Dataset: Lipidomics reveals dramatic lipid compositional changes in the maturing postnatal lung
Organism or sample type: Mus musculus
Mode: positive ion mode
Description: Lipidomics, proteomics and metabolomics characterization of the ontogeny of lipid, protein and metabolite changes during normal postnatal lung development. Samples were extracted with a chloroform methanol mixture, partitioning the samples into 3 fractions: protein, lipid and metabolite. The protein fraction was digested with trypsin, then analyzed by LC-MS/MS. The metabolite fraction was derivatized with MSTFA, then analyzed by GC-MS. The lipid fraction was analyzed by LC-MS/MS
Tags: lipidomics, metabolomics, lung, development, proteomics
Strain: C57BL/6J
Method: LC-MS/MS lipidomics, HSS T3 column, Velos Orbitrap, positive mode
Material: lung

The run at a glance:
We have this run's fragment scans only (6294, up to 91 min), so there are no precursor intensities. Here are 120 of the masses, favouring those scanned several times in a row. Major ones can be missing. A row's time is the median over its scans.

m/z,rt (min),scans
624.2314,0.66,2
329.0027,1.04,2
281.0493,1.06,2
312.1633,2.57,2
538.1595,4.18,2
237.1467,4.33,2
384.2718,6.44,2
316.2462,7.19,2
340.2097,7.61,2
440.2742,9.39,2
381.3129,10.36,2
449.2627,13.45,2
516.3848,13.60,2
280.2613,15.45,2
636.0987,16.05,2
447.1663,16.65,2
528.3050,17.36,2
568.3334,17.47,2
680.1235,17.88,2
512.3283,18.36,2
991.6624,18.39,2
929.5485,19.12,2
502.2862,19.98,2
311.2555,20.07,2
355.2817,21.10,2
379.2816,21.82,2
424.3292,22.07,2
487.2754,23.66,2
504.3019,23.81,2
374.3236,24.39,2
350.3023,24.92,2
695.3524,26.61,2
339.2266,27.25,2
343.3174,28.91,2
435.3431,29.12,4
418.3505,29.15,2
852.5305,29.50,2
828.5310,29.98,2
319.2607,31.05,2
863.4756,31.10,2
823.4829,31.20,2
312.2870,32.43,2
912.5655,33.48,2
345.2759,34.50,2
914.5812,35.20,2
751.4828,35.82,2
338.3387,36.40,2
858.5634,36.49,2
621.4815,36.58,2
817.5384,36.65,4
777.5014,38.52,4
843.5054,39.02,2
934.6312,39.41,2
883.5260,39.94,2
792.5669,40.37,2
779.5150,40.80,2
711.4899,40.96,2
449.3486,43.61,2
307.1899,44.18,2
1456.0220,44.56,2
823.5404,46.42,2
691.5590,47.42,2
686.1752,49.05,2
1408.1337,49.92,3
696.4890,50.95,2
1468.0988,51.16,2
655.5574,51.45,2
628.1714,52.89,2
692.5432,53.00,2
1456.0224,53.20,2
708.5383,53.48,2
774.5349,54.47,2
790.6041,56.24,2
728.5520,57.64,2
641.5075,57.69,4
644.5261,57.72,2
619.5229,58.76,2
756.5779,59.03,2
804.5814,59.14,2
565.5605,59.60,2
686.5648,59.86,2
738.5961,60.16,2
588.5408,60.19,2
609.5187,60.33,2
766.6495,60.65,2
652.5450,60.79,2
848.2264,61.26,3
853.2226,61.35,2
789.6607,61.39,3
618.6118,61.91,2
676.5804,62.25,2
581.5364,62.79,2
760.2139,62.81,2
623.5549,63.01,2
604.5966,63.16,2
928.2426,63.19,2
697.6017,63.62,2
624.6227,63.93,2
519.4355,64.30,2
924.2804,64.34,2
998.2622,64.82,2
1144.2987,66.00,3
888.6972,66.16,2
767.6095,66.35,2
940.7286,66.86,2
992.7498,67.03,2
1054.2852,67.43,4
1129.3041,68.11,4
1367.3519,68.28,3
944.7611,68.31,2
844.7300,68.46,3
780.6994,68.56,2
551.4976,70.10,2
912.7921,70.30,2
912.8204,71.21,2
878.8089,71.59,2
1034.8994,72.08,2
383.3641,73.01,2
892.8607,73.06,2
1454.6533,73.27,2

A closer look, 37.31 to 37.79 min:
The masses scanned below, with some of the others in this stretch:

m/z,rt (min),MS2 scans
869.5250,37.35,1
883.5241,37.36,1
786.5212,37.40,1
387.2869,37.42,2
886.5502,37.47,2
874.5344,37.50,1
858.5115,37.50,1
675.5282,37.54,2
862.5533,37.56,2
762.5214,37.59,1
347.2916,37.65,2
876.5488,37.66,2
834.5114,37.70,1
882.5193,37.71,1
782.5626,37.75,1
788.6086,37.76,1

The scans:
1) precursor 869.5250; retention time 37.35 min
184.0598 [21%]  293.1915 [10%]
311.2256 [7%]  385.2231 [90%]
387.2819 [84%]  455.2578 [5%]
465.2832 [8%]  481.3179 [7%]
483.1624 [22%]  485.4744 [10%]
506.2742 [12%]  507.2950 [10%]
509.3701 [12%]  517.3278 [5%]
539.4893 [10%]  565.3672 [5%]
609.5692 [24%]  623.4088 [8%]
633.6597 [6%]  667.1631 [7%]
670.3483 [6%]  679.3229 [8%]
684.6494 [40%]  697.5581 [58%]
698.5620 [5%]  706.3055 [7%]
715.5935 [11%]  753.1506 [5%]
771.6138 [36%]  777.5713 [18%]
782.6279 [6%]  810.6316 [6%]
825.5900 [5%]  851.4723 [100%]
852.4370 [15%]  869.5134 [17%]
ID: Ion formula probably C50H78O10P+. This scan alone may not settle the call.

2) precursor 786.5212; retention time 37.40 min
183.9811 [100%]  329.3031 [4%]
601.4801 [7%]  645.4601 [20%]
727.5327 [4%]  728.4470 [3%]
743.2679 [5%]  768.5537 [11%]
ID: Ion formula probably C42H77NO10P+.

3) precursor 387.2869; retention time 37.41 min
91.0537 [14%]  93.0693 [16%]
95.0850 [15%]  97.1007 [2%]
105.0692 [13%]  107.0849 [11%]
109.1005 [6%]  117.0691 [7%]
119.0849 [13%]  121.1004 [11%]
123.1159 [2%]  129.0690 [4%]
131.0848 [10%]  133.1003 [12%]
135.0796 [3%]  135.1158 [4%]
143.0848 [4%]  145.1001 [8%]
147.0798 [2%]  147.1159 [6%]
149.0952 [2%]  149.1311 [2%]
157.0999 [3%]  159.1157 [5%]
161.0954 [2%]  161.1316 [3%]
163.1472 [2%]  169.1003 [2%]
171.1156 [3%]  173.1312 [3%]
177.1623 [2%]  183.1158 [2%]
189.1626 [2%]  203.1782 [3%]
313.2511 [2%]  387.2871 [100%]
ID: Level 3: related to *OCC1CO1 with * = one 20:4 acyl chain, with +C2H2 (+26.0157 Da). 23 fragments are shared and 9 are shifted. Ion C25H39O3+, neutral C25H38O3. Reads as C2H2 more (two carbons and a double bond). The scaffold is a hypothesis.
Fragment ions: m/z 387.2871 C25H39O3+ precursor; m/z 203.1782 C15H23+ (C10H16O3 lost); m/z 189.1626 C14H21+ (C11H18O3 lost); m/z 183.1158 C14H15+; m/z 173.1312 C13H17+; m/z 171.1156 C13H15+; m/z 169.1003 C13H13+; m/z 163.1472 C12H19+; m/z 161.1316 C12H17+; m/z 159.1157 C12H15+; m/z 157.0999 C12H13+; m/z 149.1311 C11H17+; m/z 149.0952 C10H13O+; m/z 147.1159 C11H15+; m/z 145.1001 C11H13+; m/z 143.0848 C11H11+; m/z 135.1158 C10H15+; m/z 135.0796 C9H11O+; m/z 133.1003 C10H13+; m/z 131.0848 C10H11+; m/z 129.0690 C10H9+; m/z 123.1159 C9H15+; m/z 121.1004 C9H13+; m/z 119.0849 C9H11+; m/z 117.0691 C9H9+; m/z 109.1005 C8H13+; m/z 107.0849 C8H11+; m/z 105.0692 C8H9+; m/z 95.0850 C7H11+; m/z 93.0693 C7H9+; m/z 91.0537 C7H7+

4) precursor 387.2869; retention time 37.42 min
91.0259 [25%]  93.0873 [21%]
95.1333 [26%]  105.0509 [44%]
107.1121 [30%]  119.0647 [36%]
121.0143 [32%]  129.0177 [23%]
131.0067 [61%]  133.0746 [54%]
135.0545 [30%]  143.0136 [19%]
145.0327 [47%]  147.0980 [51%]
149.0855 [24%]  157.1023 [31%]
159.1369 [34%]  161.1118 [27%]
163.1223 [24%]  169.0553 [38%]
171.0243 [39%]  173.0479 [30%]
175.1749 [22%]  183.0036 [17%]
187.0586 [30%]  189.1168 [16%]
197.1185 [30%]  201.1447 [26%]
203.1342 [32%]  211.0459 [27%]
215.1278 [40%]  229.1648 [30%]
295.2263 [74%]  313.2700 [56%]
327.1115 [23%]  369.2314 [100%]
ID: The ion is C25H39O3+. This scan alone may not settle the call. Much of the strong signal is not assigned to this ion.

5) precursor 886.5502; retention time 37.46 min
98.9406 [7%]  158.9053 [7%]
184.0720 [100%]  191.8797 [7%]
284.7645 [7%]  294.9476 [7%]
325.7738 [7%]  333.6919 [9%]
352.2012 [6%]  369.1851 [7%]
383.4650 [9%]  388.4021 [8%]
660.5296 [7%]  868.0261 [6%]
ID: Ion formula probably C50H81NO10P+.
Fragment ions: m/z 352.2012 C19H31NO3P+; m/z 184.0720 C5H15NO4P+

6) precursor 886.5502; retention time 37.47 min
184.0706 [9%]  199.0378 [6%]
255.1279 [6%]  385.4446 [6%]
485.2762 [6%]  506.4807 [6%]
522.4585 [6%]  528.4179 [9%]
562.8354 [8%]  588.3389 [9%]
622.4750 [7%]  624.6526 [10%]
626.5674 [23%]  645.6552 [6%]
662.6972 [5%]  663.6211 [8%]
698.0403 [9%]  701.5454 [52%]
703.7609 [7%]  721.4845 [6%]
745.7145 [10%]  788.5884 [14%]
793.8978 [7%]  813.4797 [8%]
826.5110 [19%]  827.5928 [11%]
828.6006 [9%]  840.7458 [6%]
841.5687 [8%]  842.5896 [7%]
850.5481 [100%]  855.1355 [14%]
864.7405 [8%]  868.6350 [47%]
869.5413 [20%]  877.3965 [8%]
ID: Fragments are those of a phosphatidylserine. Mass fits PS 44:9, C50H80NO10P, as [M+H]+. Sum composition; the individual chains are not resolved.
Fragment ions: m/z 826.5110 C48H75O9P+•; m/z 622.4750 C33H69NO7P+; m/z 528.4179 C37H54NO+; m/z 199.0378 C12H7O3+

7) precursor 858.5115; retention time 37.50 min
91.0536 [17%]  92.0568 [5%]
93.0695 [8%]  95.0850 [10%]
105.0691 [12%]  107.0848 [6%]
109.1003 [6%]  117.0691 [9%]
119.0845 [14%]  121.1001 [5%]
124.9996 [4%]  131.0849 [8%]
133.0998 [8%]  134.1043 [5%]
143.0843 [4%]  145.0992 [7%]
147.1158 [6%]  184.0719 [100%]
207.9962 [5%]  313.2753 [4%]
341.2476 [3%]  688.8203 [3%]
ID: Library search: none. No formula scored well. Low-mass fragments fit 147.1158 C11H15+, 133.0998 C10H13+, 131.0849 C10H11+, 119.0845 C9H11+, 117.0691 C9H9+, 109.1003 C8H13+, 107.0848 C8H11+, 105.0691 C8H9+, 95.0850 C7H11+, 93.0695 C7H9+, 91.0536 C7H7+. Commonly read as 91.0536 (benzyl or tropylium), though other structures fit.

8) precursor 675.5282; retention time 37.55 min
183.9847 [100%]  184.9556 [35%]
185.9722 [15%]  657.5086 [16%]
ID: Reads as inorganic or metal-containing ion.

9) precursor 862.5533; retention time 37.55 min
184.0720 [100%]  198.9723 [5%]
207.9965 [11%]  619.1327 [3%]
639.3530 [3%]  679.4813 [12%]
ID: Ion formula probably C48H81NO10P+.
Fragment ions: m/z 679.4813 C43H68O4P+ (C5H13NO6 lost); m/z 184.0720 C5H15NO4P+

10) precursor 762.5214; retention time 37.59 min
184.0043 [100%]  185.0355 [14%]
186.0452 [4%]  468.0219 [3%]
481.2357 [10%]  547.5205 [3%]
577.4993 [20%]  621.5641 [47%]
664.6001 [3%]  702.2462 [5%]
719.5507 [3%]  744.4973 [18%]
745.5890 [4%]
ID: Ion formula probably C40H77NO10P+. This scan alone may not settle the call.

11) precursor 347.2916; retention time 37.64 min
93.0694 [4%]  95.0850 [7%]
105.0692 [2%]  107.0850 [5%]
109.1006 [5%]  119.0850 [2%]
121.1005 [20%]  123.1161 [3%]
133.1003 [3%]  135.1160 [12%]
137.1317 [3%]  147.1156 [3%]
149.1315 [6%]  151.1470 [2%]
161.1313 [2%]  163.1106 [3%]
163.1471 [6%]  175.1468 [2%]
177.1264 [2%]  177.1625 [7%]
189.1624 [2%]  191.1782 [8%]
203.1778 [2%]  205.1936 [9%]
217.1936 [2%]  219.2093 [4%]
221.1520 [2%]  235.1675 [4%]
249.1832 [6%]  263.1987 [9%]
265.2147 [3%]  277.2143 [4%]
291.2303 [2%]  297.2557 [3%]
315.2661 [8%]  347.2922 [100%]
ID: Tentatively the lipid FA 22:4 methyl ester (C23H38O2, [M+H]+).
Fragment ions: m/z 347.2922 C23H39O2+ precursor; m/z 315.2661 C22H35O+ (CH4O lost); m/z 297.2557 C22H33+; m/z 291.2303 C19H31O2+ (C4H8 lost); m/z 277.2143 C18H29O2+ (C5H10 lost); m/z 265.2147 C17H29O2+ (C6H10 lost); m/z 263.1987 C17H27O2+ (C6H12 lost); m/z 249.1832 C16H25O2+ (C7H14 lost); m/z 235.1675 C15H23O2+ (C8H16 lost); m/z 221.1520 C14H21O2+ (C9H18 lost); m/z 219.2093 C16H27+ (C7H12O2 lost); m/z 217.1936 C16H25+ (C7H14O2 lost); m/z 205.1936 C15H25+ (C8H14O2 lost); m/z 203.1778 C15H23+ (C8H16O2 lost); m/z 191.1782 C14H23+ (C9H16O2 lost); m/z 189.1624 C14H21+ (C9H18O2 lost); m/z 177.1625 C13H21+ (C10H18O2 lost); m/z 177.1264 C12H17O+ (C11H22O lost); m/z 175.1468 C13H19+ (C10H20O2 lost); m/z 163.1471 C12H19+ (C11H20O2 lost); m/z 163.1106 C11H15O+ (C12H24O lost); m/z 161.1313 C12H17+ (C11H22O2 lost); m/z 151.1470 C11H19+ (C12H20O2 lost); m/z 149.1315 C11H17+ (C12H22O2 lost); m/z 147.1156 C11H15+; m/z 137.1317 C10H17+; m/z 135.1160 C10H15+; m/z 133.1003 C10H13+; m/z 123.1161 C9H15+; m/z 121.1005 C9H13+; m/z 119.0850 C9H11+; m/z 109.1006 C8H13+; m/z 107.0850 C8H11+; m/z 105.0692 C8H9+; m/z 95.0850 C7H11+; m/z 93.0694 C7H9+

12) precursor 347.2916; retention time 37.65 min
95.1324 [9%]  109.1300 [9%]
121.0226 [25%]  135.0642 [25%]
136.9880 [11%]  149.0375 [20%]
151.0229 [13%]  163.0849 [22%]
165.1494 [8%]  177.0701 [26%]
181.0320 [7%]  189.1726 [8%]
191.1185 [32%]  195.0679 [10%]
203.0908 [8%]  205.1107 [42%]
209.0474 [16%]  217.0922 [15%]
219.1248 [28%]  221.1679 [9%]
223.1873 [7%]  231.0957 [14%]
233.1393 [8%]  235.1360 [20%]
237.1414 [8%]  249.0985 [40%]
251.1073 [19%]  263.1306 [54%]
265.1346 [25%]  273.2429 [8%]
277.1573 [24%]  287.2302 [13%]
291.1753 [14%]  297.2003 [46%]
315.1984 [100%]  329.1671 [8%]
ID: The ion is C23H39O2+. This scan alone may not settle the call. Much of the strong signal is not assigned to this ion.

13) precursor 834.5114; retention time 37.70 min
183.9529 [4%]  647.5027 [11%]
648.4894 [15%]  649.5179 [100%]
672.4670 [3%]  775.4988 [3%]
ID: Ion formula probably C46H75NO10P+. What was isolated is the M+2 isotope of that ion.

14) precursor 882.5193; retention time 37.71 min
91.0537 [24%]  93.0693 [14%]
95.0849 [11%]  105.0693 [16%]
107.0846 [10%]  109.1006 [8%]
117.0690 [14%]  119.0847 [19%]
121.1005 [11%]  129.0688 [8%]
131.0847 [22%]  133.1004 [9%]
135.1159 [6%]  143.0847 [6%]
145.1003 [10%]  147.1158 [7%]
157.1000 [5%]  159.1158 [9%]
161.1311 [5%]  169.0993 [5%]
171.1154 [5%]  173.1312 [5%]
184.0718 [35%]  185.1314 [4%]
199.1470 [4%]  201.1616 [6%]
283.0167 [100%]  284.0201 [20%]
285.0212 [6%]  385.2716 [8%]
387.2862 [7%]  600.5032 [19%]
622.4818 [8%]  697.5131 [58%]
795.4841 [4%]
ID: Level 3: PS 44:11 | C50H76NO10P | [M+H]+. Sum composition; the individual chains are not resolved.
Fragment ions: m/z 387.2862 C25H39O3+; m/z 385.2716 C25H37O3+; m/z 201.1616 C15H21+; m/z 185.1314 C14H17+; m/z 173.1312 C13H17+; m/z 171.1154 C13H15+; m/z 169.0993 C13H13+; m/z 161.1311 C12H17+; m/z 159.1158 C12H15+; m/z 157.1000 C12H13+; m/z 147.1158 C11H15+; m/z 145.1003 C11H13+; m/z 143.0847 C11H11+; m/z 135.1159 C10H15+; m/z 133.1004 C10H13+; m/z 131.0847 C10H11+; m/z 129.0688 C10H9+; m/z 121.1005 C9H13+; m/z 119.0847 C9H11+; m/z 117.0690 C9H9+; m/z 109.1006 C8H13+; m/z 107.0846 C8H11+; m/z 105.0693 C8H9+; m/z 95.0849 C7H11+; m/z 93.0693 C7H9+; m/z 91.0537 C7H7+

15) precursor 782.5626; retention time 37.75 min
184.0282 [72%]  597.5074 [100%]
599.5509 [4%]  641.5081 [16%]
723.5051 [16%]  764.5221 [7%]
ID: Ion C44H81NO8P+, likely [M+H]+ of C44H80NO8P; structure open.
Fragment ions: m/z 184.0282 C8H9O3P+•

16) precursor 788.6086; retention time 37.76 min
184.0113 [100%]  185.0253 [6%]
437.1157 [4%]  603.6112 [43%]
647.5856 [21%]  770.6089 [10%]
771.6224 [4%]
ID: Ion formula probably C44H87NO8P+. This scan alone may not settle the call.

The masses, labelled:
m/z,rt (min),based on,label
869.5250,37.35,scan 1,tentatively C50H78O10P+
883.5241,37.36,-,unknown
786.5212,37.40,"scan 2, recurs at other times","tentatively C42H77NO10P+ (perhaps background, or a peak's tail)"
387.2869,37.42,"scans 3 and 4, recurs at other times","C25H39O3+ (perhaps background, or a peak's tail)"
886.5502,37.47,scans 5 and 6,"PS 44:9, C50H80NO10P [M+H]+"
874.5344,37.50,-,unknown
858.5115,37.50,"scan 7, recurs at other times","unknown (perhaps background, or a peak's tail)"
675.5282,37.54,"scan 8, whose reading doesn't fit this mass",unknown
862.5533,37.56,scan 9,tentatively C48H81NO10P+
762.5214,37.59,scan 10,tentatively C40H77NO10P+
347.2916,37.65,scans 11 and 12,"tentatively FA 22:4 methyl ester, C23H38O2 [M+H]+"
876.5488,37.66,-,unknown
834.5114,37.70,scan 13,perhaps an isotope peak of C46H75NO10P+
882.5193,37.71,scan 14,"PS 44:11, C50H76NO10P [M+H]+"
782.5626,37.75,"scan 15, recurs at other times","probably C44H80NO8P [M+H]+ (perhaps background, or a peak's tail)"
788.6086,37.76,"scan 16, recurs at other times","tentatively C44H87NO8P+ (perhaps background, or a peak's tail)"